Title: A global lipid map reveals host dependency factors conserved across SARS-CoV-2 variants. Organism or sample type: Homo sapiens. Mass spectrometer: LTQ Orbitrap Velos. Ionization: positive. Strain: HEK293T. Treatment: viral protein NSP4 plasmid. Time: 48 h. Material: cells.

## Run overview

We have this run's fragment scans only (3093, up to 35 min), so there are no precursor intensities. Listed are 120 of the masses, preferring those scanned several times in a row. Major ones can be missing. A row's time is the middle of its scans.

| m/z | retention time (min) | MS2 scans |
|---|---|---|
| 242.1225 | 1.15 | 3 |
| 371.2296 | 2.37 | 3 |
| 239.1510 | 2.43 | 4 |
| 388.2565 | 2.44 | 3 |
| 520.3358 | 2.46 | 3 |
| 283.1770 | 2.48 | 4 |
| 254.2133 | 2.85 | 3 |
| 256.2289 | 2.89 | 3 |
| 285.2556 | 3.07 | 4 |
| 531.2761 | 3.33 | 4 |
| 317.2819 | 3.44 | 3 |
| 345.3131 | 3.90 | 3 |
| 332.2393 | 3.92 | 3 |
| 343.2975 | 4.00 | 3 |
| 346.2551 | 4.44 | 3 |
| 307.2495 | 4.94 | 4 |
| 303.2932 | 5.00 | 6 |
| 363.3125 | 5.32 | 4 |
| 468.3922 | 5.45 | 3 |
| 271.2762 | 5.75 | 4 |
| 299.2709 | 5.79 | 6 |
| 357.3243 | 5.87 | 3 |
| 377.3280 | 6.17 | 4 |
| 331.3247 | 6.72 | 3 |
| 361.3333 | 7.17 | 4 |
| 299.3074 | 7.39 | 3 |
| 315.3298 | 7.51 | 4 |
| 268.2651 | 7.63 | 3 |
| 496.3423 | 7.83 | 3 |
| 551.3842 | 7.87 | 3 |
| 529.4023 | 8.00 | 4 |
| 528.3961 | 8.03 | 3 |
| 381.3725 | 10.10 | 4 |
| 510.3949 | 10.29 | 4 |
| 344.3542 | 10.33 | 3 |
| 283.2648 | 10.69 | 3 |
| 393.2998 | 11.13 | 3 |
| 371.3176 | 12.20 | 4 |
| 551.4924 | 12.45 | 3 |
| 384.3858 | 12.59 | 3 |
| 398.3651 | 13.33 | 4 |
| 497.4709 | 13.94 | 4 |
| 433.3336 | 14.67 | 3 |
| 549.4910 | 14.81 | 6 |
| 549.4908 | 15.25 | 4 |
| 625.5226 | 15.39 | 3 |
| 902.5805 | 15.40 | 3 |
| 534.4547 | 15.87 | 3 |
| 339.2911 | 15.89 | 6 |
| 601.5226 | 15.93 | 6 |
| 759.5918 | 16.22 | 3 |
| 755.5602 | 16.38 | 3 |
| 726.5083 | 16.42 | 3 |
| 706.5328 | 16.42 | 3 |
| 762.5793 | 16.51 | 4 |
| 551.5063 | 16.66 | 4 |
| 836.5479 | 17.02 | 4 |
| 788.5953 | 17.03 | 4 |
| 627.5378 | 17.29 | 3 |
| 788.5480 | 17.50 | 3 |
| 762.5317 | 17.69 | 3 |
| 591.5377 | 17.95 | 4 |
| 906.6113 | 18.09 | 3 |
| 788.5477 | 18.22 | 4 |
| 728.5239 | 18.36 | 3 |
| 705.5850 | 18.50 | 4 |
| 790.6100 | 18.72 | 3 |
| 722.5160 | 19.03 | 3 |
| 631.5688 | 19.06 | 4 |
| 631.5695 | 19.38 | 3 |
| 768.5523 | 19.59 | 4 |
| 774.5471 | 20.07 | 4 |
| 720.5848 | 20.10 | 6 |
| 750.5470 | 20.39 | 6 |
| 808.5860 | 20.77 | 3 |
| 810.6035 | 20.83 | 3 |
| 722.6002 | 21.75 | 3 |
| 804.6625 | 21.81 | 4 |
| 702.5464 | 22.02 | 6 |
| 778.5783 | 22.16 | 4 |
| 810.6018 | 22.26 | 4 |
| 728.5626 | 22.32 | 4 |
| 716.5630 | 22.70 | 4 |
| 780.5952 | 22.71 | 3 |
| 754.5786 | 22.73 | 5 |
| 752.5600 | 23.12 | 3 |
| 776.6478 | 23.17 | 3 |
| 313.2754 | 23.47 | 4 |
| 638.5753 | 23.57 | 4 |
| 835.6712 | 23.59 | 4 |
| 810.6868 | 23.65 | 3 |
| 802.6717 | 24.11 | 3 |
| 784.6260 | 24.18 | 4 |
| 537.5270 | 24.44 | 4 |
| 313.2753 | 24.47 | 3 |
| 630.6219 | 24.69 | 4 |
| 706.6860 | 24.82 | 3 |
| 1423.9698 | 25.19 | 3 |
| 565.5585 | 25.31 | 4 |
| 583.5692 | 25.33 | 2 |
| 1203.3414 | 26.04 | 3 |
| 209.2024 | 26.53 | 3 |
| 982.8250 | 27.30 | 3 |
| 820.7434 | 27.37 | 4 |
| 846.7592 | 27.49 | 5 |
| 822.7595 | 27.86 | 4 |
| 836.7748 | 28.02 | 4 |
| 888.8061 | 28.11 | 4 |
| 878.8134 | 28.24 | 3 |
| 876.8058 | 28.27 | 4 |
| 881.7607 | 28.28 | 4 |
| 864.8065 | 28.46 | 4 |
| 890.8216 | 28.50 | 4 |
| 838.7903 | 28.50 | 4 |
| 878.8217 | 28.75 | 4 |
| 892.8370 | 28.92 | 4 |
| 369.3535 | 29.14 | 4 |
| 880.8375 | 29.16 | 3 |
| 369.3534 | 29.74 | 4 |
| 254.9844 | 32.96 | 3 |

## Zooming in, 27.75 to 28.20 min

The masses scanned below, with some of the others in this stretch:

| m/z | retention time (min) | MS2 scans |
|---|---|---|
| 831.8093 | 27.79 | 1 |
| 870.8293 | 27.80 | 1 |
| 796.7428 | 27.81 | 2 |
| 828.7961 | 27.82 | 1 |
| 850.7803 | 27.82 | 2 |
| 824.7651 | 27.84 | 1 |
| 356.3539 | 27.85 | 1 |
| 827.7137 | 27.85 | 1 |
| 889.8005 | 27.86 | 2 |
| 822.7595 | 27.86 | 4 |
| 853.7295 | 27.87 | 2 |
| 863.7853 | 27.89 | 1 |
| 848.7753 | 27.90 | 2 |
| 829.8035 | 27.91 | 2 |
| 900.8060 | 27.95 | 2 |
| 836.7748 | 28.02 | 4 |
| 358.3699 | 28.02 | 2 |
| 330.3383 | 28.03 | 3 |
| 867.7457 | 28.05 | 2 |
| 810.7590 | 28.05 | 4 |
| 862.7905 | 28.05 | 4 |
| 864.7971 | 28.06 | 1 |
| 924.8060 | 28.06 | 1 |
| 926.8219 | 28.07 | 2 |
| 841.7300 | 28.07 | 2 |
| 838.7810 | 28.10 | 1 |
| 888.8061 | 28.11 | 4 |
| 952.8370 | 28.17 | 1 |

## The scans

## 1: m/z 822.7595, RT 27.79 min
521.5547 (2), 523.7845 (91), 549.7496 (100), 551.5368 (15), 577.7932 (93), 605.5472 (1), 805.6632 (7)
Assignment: Ion formula probably C51H100NO6+. This scan alone may not settle the call. Much of the strong signal is not assigned to this ion.

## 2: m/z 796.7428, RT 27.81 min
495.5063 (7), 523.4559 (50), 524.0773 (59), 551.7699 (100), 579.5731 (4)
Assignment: Ion formula probably C49H98NO6+. Much of the strong signal is not assigned to this ion.

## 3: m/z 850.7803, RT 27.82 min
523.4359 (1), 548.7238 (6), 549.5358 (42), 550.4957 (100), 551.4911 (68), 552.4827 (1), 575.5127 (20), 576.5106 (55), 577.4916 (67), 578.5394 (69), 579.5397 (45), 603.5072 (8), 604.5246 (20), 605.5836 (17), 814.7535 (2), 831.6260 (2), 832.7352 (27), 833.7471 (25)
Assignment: Ion formula probably C53H102NO6+. What was isolated is the M+2 isotope of that ion.

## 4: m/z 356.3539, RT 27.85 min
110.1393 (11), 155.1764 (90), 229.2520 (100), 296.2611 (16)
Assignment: Ion formula C22H46NO2+; adduct and structure open.

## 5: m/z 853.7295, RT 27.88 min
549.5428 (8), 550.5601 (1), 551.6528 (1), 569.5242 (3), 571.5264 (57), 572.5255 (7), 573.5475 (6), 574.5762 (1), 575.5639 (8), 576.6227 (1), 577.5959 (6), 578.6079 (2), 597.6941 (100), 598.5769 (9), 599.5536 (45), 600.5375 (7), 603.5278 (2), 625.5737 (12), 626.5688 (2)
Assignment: Ion formula C53H98NaO6+; adduct and structure open. This scan alone may not settle the call.

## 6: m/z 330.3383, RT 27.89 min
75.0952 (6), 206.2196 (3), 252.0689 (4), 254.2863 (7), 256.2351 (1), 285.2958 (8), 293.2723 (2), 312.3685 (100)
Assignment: Ion formula C20H44NO2+; adduct and structure open. Much of the strong signal is not assigned to this ion.

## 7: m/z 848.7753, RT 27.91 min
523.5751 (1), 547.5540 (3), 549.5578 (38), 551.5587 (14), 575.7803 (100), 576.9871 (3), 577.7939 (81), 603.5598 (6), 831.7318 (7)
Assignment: Ion formula probably C53H102NO6+. Much of the strong signal is not assigned to this ion.

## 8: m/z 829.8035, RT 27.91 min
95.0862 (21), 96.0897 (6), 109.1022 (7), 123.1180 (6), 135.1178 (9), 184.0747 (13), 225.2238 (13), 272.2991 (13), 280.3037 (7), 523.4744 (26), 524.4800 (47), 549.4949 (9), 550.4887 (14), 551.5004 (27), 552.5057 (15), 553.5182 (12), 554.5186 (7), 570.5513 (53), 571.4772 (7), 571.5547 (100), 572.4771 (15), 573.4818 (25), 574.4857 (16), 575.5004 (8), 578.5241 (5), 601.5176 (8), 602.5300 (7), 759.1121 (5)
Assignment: Fragments with one fitting formula: 135.1178 C10H15+, 123.1180 C9H15+, 109.1022 C8H13+, 95.0862 C7H11+. No confident formula. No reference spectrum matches.

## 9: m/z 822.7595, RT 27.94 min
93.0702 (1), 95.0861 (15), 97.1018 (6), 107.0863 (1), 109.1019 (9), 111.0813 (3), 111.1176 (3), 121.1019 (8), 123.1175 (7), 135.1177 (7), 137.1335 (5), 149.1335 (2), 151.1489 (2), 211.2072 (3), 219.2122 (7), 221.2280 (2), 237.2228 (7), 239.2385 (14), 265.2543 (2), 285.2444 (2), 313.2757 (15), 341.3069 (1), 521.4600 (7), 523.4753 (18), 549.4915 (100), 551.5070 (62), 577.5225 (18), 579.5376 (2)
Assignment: Lipid: TG 48:1 (C51H96O6, [M+NH4]+).
Peaks:
- 95.0861: C7H11+
- 97.1018: C7H13+
- 109.1019: C8H13+
- 121.1019: C9H13+
- 123.1175: C9H15+
- 135.1177: C10H15+
- 137.1335: C10H17+
- 219.2122: C16H27+
- 237.2228: C16H29O+
- 239.2385: C16H31O+
- 313.2757: C19H37O3+
- 521.4600: C33H61O4+
- 523.4753: C33H63O4+
- 549.4915: C35H65O4+
- 551.5070: C35H67O4+
- 577.5225: C37H69O4+

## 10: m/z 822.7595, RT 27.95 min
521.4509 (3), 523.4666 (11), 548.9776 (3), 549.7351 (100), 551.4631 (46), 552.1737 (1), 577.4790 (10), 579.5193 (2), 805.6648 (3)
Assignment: Ion formula probably C51H100NO6+.

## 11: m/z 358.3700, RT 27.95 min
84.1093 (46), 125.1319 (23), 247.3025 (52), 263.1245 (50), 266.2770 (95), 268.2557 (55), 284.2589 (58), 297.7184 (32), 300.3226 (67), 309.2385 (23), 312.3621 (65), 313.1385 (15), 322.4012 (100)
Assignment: Ion formula probably C22H48NO2+. Much of the strong signal is not assigned to this ion.

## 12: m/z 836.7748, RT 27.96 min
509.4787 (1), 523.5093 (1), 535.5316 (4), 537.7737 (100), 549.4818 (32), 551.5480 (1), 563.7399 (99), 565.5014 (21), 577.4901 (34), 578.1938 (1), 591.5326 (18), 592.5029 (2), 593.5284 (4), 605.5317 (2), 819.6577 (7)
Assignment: Ion formula probably C52H102NO6+.

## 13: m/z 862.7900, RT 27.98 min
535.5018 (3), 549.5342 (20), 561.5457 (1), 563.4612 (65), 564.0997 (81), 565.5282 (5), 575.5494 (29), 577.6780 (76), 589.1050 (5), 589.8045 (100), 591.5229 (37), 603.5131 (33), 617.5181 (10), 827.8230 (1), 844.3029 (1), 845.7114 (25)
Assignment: Ion formula probably C54H104NO6+. Much of the strong signal is not assigned to this ion.

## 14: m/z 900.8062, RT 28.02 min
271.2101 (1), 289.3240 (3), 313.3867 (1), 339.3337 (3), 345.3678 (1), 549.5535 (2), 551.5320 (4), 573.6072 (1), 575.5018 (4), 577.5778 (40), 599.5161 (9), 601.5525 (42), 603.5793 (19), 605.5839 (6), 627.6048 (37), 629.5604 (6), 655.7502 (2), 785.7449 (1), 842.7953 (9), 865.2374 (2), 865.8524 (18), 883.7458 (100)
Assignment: Ion formula probably C57H106NO6+.

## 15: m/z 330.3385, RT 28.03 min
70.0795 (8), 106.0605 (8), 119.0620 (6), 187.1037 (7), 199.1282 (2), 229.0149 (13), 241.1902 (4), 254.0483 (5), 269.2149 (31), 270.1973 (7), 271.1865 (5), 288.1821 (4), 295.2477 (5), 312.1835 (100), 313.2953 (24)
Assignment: Ion formula probably C20H44NO2+. Much of the strong signal is not assigned to this ion.

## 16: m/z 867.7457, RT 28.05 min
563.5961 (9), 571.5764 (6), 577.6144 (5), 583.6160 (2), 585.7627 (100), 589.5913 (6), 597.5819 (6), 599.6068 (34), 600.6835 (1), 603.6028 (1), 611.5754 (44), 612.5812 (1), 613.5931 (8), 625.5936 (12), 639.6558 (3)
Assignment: Ion formula C54H100NaO6+; adduct and structure open. This scan alone may not settle the call.

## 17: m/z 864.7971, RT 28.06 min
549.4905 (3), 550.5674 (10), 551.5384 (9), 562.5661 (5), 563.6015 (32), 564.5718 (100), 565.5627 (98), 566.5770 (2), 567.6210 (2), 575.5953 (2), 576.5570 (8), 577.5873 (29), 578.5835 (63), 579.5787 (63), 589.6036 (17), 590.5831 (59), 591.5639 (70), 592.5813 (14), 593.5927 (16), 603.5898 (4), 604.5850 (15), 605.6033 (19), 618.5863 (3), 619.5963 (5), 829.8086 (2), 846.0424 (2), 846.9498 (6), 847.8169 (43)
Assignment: Ion formula probably C54H104NO6+. What was isolated is the M+2 isotope of that ion.

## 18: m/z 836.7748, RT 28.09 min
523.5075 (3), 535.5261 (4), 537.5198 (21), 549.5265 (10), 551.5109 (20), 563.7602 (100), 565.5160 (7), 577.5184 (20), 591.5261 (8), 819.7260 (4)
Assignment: Ion formula probably C52H102NO6+.

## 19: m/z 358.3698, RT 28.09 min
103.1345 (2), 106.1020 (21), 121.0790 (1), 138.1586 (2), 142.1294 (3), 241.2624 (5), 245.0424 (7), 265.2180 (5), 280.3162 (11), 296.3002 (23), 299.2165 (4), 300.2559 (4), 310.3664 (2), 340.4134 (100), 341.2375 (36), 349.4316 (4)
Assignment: Ion formula probably C22H48NO2+.

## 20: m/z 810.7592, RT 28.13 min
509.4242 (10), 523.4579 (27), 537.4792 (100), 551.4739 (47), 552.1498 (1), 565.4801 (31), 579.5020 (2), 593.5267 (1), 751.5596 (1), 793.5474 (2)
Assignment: Ion formula C50H100NO6+; adduct and structure open.

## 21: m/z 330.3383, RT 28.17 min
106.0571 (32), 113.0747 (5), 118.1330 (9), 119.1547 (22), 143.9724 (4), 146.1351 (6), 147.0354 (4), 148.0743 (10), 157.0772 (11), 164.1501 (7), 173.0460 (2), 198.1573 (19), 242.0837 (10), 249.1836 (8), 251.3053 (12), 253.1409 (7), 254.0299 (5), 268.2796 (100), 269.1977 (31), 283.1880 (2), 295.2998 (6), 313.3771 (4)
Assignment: Ion formula probably C20H44NO2+. Much of the strong signal is not assigned to this ion.

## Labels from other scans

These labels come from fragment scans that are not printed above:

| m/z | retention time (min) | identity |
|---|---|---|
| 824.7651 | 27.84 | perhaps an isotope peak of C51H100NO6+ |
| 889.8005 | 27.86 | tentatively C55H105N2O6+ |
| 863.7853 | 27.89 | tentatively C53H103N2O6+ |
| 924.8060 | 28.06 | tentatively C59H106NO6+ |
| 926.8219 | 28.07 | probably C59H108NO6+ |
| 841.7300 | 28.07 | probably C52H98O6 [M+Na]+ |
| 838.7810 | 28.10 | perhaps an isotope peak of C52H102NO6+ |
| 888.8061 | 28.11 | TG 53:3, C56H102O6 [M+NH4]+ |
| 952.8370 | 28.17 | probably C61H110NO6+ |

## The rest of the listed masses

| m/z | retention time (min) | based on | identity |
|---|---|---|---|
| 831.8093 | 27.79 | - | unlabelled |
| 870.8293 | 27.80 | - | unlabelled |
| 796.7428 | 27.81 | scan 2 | tentatively C49H98NO6+ (the spectrum may be mixed) |
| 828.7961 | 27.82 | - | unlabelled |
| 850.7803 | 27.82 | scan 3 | perhaps an isotope peak of C53H102NO6+ |
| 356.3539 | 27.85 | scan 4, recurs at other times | probably C22H46NO2+ (perhaps background, or a peak's tail) |
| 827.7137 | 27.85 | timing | probably [M+Na]+ of the molecule that gives 822.7595 (TG 48:1) |
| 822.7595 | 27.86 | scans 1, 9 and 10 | TG 48:1, C51H96O6 [M+NH4]+ |
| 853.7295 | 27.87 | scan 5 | probably C53H98NaO6+ |
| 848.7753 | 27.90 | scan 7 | tentatively C53H102NO6+ (the spectrum may be mixed) |
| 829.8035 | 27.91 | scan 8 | unlabelled |
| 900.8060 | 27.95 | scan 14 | tentatively C57H106NO6+ |
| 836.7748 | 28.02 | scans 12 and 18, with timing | probably [M+NH4]+ of the molecule that gives 841.7300 (C52H98O6) |
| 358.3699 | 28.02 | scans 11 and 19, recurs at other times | tentatively C22H48NO2+ (the spectrum may be mixed) (perhaps background, or a peak's tail) |
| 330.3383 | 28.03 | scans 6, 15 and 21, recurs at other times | probably C20H44NO2+ (the spectrum may be mixed) (perhaps background, or a peak's tail) |
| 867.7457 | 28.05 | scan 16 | probably C54H100NaO6+ |
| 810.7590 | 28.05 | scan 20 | probably C50H100NO6+ |
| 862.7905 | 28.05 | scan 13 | tentatively C54H104NO6+ (the spectrum may be mixed) |
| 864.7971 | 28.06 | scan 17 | perhaps an isotope peak of C54H104NO6+ |

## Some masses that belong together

- At 27.86 min, 2 masses probably come from one molecule, TG 48:1 (C51H96O6): 822.7595 [M+NH4]+ and 827.7137 [M+Na]+.
- At 28.07 min, 2 masses probably come from one molecule, C52H98O6: 841.7300 [M+Na]+ and 836.7748 [M+NH4]+.